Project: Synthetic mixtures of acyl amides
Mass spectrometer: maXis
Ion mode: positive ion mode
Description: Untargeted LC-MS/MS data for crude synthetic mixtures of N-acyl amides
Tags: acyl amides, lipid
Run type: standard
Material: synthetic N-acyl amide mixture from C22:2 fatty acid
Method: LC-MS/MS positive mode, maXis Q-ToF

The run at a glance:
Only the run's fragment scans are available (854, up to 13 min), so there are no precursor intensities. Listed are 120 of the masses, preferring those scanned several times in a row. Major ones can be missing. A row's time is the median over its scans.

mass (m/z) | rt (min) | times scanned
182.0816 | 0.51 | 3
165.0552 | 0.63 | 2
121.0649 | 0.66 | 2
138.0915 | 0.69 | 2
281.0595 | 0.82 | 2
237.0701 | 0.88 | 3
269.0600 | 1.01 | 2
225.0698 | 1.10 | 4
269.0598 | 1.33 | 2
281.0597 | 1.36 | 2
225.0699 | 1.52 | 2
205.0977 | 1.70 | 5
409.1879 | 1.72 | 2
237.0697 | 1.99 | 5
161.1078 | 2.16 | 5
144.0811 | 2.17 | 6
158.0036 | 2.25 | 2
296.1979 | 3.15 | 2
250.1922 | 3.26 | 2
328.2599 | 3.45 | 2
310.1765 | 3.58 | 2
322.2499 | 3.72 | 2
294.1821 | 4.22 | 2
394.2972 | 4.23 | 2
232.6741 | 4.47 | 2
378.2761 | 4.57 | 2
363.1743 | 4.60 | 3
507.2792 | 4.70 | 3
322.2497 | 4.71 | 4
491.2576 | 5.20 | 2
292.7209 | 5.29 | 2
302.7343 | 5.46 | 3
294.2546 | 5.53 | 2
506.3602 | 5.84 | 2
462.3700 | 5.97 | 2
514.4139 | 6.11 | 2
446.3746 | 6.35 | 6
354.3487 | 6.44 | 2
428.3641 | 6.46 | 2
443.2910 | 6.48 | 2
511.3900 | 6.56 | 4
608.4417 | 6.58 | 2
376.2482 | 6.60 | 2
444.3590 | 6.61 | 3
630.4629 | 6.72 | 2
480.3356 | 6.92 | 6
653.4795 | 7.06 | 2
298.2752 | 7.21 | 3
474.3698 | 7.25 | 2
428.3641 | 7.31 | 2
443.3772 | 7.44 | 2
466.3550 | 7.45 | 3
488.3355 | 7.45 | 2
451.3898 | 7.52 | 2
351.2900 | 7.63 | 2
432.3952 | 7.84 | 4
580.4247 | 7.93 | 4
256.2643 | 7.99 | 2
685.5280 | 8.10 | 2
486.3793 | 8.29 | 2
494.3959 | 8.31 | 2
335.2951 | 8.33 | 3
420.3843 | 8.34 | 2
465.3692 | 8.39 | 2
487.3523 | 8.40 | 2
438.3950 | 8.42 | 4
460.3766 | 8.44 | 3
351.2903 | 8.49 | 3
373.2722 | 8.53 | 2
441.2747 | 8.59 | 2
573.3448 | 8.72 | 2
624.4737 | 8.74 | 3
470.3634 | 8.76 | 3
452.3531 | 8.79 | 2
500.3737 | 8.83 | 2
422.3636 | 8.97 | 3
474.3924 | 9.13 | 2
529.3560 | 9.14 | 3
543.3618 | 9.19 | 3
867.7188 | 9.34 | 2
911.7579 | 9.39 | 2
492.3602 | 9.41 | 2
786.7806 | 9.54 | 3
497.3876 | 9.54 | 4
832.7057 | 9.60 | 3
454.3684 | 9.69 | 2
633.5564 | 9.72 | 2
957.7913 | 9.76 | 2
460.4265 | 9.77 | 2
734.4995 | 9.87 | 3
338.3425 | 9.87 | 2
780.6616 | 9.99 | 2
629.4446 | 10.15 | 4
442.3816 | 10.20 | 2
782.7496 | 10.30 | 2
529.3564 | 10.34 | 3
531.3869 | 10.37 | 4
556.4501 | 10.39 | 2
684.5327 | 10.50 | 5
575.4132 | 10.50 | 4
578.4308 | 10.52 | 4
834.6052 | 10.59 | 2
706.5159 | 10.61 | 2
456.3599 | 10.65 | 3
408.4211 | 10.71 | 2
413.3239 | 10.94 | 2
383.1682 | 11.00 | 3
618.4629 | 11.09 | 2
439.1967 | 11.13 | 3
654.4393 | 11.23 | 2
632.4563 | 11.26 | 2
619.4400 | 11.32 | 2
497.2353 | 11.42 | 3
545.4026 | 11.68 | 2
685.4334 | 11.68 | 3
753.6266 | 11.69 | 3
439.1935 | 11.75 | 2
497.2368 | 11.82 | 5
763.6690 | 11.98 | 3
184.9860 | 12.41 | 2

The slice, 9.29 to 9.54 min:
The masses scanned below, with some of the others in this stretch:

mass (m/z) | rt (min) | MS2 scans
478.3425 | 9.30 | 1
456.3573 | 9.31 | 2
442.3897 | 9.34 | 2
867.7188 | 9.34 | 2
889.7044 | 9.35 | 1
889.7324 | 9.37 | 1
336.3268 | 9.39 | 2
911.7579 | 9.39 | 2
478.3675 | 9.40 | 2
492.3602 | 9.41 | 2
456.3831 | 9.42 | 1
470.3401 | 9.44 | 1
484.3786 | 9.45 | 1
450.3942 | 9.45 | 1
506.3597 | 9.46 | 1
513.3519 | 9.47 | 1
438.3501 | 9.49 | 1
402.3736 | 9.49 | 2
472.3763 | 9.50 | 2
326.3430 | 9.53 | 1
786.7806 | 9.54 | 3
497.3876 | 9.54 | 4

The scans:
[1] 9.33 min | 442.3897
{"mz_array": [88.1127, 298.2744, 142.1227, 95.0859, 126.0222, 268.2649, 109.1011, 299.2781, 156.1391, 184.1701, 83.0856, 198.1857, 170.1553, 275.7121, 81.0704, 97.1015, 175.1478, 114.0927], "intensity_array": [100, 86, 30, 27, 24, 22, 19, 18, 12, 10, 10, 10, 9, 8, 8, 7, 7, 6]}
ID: Tentative composition C26H52NO4+.
Peak assignments:
- 298.2744 C18H36NO2+
- 268.2649 C17H34NO+
- 198.1857 C12H24NO+
- 184.1701 C11H22NO+
- 175.1478 C13H19+
- 156.1391 C9H18NO+
- 109.1011 C8H13+
- 97.1015 C7H13+
- 95.0859 C7H11+
- 83.0856 C6H11+
- 81.0704 C6H9+

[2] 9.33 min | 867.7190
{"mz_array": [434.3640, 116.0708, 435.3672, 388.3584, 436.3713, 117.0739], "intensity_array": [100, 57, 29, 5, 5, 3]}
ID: Ion formula C54H95N2O6+; adduct and structure open.
Peak assignments:
- 434.3640 C27H48NO3+
- 388.3584 C26H46NO+
- 116.0708 C5H10NO2+

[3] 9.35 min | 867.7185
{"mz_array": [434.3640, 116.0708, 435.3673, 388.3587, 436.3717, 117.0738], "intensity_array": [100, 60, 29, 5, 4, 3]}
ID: Ion formula C54H95N2O6+; adduct and structure open.
Peak assignments:
- 434.3640 C27H48NO3+
- 388.3587 C26H46NO+
- 116.0708 C5H10NO2+

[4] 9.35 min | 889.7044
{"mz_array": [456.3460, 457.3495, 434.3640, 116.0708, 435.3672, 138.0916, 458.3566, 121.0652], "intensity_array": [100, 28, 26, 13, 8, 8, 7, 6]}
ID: Ion formula C54H94N2NaO6+; adduct and structure open. Another ion of the same compound would help confirm this.
Peak assignments:
- 434.3640 C27H48NO3+
- 138.0916 C8H12NO+
- 121.0652 C8H9O+
- 116.0708 C5H10NO2+

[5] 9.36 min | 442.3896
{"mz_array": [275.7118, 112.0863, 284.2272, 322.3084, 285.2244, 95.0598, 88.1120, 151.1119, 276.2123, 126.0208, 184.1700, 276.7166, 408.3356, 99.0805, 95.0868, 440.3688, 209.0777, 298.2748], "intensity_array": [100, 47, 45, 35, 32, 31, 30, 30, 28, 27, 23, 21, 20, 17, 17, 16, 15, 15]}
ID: Tentative composition C26H52NO4+. Some main peaks are unassigned, so the spectrum may be mixed.

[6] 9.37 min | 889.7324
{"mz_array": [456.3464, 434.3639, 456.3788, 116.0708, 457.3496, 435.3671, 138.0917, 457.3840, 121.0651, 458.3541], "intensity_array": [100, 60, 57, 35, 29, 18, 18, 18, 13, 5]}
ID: By mass alone: 138.0917 C8H12NO+, 121.0651 C8H9O+, 116.0708 C5H10NO2+. No confident formula. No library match.

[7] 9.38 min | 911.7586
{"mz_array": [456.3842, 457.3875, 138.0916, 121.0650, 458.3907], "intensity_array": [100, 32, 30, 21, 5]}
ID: The ion at 456.3842 would be the monomer if this is a proton-bound dimer. By mass alone: 138.0916 C8H12NO+, 121.0650 C8H9O+. No confident formula. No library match.

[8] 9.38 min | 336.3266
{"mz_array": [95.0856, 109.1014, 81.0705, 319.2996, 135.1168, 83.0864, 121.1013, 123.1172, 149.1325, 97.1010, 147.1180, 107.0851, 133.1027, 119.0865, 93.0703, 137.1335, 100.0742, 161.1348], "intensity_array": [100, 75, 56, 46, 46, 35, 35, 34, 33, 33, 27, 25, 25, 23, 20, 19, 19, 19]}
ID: Ion C22H42NO+, likely [M+H]+ of C22H41NO; structure open.
Peak assignments:
- 319.2996 C22H39O+ (loss of NH3)
- 149.1325 C11H17+
- 147.1180 C11H15+
- 137.1335 C10H17+
- 135.1168 C10H15+
- 123.1172 C9H15+
- 121.1013 C9H13+
- 119.0865 C9H11+
- 109.1014 C8H13+
- 107.0851 C8H11+
- 97.1010 C7H13+
- 95.0856 C7H11+
- 93.0703 C7H9+
- 83.0864 C6H11+
- 81.0705 C6H9+

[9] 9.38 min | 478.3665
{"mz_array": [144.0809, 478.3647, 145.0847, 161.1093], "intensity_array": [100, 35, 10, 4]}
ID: Tentative composition C32H48NO2+. A better scan would help confirm this.

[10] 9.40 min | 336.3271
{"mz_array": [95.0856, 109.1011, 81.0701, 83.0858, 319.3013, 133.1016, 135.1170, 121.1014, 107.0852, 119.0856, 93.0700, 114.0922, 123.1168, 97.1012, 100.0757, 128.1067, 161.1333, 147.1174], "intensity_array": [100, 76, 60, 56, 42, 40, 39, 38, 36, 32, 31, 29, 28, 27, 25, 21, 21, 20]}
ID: Ion C22H42NO+, likely [M+H]+ of C22H41NO; structure open.
Peak assignments:
- 319.3013 C22H39O+ (loss of NH3)
- 161.1333 C12H17+
- 147.1174 C11H15+
- 135.1170 C10H15+
- 133.1016 C10H13+
- 128.1067 C7H14NO+
- 123.1168 C9H15+
- 121.1014 C9H13+
- 119.0856 C9H11+
- 114.0922 C6H12NO+
- 109.1011 C8H13+
- 107.0852 C8H11+
- 100.0757 C5H10NO+
- 97.1012 C7H13+
- 95.0856 C7H11+
- 93.0700 C7H9+
- 83.0858 C6H11+
- 81.0701 C6H9+

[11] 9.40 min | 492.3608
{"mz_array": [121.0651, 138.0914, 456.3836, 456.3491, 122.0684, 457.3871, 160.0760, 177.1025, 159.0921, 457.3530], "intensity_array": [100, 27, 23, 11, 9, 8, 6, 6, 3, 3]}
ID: Precursor loses HCl to 456.3836. By mass alone: 138.0914 C8H12NO+, 121.0651 C8H9O+. No confident formula. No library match.

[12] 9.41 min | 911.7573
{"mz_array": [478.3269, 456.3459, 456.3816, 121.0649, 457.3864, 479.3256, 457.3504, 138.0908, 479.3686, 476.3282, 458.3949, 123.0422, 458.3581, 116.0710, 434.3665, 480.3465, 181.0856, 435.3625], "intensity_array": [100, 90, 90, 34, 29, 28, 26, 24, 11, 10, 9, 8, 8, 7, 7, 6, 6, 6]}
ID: The ion at 456.3816 would be the monomer if this is a proton-bound dimer. By mass alone: 121.0649 C8H9O+, 116.0710 C5H10NO2+. No confident formula. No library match.

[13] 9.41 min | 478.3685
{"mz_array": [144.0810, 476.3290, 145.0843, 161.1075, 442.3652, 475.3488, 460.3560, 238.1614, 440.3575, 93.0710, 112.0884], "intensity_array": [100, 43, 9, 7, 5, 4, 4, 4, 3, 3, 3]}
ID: Tentative composition C32H48NO2+.

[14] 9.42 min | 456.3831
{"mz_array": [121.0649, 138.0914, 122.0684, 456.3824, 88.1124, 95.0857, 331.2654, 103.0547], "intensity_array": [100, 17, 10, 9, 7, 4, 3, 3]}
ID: Ion C30H50NO2+, likely [M+H]+ of C30H49NO2; structure open.
Peak assignments:
- 456.3824 C30H50NO2+ (precursor)
- 138.0914 C8H12NO+
- 121.0649 C8H9O+
- 88.1124 C5H14N+

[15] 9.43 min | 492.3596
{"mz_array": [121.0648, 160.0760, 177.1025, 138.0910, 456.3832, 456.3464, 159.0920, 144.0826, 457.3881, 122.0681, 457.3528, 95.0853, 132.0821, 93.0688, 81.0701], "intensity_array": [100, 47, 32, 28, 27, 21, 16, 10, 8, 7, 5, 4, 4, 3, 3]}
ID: Precursor loses HCl to 456.3832. By mass alone: 159.0920 C10H11N2+. No confident formula. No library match.

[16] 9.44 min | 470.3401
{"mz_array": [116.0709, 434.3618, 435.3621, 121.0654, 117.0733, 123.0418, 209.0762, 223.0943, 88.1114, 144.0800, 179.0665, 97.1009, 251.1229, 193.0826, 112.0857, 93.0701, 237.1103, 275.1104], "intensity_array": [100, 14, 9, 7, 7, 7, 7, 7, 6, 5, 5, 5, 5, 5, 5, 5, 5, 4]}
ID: By mass alone: 121.0654 C8H9O+, 116.0709 C5H10NO2+, 97.1009 C7H13+. No confident formula. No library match.

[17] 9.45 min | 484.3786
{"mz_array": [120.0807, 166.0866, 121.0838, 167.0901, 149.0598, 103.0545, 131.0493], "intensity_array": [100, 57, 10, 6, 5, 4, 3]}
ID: C31H49NO3, seen as [M+H]+: FA 22:2 amide of phenylalanine. Double-bond position and branching are not determined.
Peak assignments:
- 166.0866 C9H12NO2+
- 149.0598 C9H9O2+
- 131.0493 C9H7O+
- 120.0807 C8H10N+
- 103.0545 C8H7+

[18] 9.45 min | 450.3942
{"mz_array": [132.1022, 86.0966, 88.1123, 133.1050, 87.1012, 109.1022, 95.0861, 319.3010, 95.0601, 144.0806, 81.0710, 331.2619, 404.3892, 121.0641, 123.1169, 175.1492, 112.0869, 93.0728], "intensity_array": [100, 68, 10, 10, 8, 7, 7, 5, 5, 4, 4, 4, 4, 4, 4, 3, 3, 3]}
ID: Ion C28H52NO3+, likely [M+H]+ of C28H51NO3; structure open. Likely class: Carboxylic acids and derivatives.
Peak assignments:
- 404.3892 C27H50NO+ (loss of CH2O2)
- 319.3010 C22H39O+
- 132.1022 C6H14NO2+
- 121.0641 C8H9O+
- 109.1022 C8H13+
- 95.0861 C7H11+
- 88.1123 C5H14N+
- 86.0966 C5H12N+
- 81.0710 C6H9+

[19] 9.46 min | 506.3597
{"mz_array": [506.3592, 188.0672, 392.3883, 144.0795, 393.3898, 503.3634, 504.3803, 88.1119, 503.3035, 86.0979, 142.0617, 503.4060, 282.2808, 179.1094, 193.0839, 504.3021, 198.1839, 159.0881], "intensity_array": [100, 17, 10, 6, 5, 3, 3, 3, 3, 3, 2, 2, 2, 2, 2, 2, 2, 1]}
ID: Comes out with scan 17, and together they fit one molecule, C31H49NO3, as [M+H]+ there and [M+Na]+ here. So this ion is probably C31H49NNaO3+.

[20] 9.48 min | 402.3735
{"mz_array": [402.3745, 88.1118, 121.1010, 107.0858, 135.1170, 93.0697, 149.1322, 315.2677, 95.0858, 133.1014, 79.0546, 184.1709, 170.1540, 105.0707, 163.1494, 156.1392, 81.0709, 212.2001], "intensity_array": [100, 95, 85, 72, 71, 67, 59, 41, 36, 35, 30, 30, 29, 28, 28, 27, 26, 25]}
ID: Ion formula C27H48NO+; adduct and structure open.
Peak assignments:
- 402.3745 C27H48NO+ (precursor)
- 315.2677 C22H35O+ (loss of C5H13N)
- 184.1709 C11H22NO+
- 170.1540 C10H20NO+
- 156.1392 C9H18NO+
- 149.1322 C11H17+
- 135.1170 C10H15+
- 133.1014 C10H13+
- 121.1010 C9H13+
- 107.0858 C8H11+
- 105.0707 C8H9+
- 95.0858 C7H11+
- 93.0697 C7H9+
- 88.1118 C5H14N+
- 81.0709 C6H9+
- 79.0546 C6H7+

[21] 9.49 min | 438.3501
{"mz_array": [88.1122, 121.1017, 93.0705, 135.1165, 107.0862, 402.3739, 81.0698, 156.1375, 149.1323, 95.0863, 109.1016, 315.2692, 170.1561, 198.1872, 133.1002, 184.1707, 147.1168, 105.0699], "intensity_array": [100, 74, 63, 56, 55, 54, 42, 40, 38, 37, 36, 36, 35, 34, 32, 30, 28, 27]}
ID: Precursor loses HCl to 402.3739. By mass alone: 149.1323 C11H17+, 147.1168 C11H15+, 135.1165 C10H15+, 121.1017 C9H13+, 109.1016 C8H13+, 107.0862 C8H11+, 105.0699 C8H9+, 95.0863 C7H11+, 93.0705 C7H9+, 88.1122 C5H14N+, 81.0698 C6H9+. No confident formula. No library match.

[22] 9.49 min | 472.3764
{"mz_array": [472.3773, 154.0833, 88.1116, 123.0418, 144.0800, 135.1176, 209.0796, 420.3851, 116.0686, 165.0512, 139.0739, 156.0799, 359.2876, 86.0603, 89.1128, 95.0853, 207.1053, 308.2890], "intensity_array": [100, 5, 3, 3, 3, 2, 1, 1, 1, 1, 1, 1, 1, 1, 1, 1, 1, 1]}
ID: Comes out with scan 18, and the two masses fit one molecule, C28H51NO3, as [M+H]+ there and [M+Na]+ here. That would make the ion C28H51NNaO3+.
Peak assignments:
- 472.3773 C28H51NNaO3+ (precursor)
- 420.3851 C27H50NO2+ (loss of CHNaO)
- 154.0833 C6H13NNaO2+
- 139.0739 C6H12NaO2+
- 135.1176 C10H15+
- 123.0418 C5H8NaO2+
- 95.0853 C7H11+
- 88.1116 C5H14N+
- 86.0603 C4H8NO+

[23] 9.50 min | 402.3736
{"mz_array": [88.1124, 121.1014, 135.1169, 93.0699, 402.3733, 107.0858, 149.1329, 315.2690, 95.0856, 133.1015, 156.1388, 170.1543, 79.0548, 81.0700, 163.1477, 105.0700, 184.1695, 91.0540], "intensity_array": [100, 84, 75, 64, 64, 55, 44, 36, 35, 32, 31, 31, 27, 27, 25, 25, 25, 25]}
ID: Ion formula C27H48NO+; adduct and structure open.
Peak assignments:
- 402.3733 C27H48NO+ (precursor)
- 315.2690 C22H35O+ (loss of C5H13N)
- 184.1695 C11H22NO+
- 170.1543 C10H20NO+
- 163.1477 C12H19+
- 156.1388 C9H18NO+
- 149.1329 C11H17+
- 135.1169 C10H15+
- 133.1015 C10H13+
- 121.1014 C9H13+
- 107.0858 C8H11+
- 105.0700 C8H9+
- 95.0856 C7H11+
- 93.0699 C7H9+
- 91.0540 C7H7+
- 88.1124 C5H14N+
- 81.0700 C6H9+
- 79.0548 C6H7+

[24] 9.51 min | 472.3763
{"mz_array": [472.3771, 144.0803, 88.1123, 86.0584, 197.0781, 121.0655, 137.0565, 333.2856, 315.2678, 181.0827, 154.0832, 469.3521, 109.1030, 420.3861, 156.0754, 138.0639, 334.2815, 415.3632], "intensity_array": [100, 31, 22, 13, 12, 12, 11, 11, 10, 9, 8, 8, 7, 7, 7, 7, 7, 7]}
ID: Appears at about the same time as scan 18, and together they fit one molecule, C28H51NO3, as [M+H]+ there and [M+Na]+ here. So this ion is probably C28H51NNaO3+.
Peak assignments:
- 472.3771 C28H51NNaO3+ (precursor)
- 420.3861 C27H50NO2+ (loss of CHNaO)
- 154.0832 C6H13NNaO2+
- 121.0655 C8H9O+
- 88.1123 C5H14N+

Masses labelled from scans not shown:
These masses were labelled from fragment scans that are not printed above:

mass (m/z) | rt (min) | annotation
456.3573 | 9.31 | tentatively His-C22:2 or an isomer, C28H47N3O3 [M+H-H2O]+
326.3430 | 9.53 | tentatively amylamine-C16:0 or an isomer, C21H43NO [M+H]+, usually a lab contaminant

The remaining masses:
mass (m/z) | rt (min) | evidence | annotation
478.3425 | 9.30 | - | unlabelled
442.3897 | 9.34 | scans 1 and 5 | tentatively C26H52NO4+
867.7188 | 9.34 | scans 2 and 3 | C54H95N2O6+
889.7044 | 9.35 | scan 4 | probably C54H94N2NaO6+
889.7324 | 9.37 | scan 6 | unlabelled
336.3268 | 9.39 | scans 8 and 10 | probably C22H41NO [M+H]+
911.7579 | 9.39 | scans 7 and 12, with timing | probably [2M+H]+ of the molecule that gives 456.3831 (C30H49NO2)
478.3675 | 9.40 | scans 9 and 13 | tentatively C32H48NO2+
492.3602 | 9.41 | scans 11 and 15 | unlabelled
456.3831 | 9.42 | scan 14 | probably C30H49NO2 [M+H]+
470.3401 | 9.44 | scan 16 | unlabelled
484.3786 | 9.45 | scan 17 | putatively FA 22:2 amide of phenylalanine, C31H49NO3 [M+H]+
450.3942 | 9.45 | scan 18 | probably C28H51NO3 [M+H]+
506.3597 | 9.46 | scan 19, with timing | probably [M+Na]+ of the molecule that gives 484.3786 (putatively FA 22:2 amide of phenylalanine)
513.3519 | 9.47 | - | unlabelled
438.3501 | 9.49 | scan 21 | unlabelled
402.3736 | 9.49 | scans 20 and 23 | C27H48NO+
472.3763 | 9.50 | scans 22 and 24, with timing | probably [M+Na]+ of the molecule that gives 450.3942 (C28H51NO3)
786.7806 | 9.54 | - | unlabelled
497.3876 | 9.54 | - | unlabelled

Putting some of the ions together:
- At 9.42 min, 2 masses probably come from one molecule, C30H49NO2: 456.3831 [M+H]+ and 911.7579 [2M+H]+.
- At 9.45 min, 2 masses probably come from one molecule, putatively FA 22:2 amide of phenylalanine (C31H49NO3): 484.3786 [M+H]+ and 506.3597 [M+Na]+.
- At 9.45 min, 2 masses probably come from one molecule, C28H51NO3: 450.3942 [M+H]+ and 472.3763 [M+Na]+.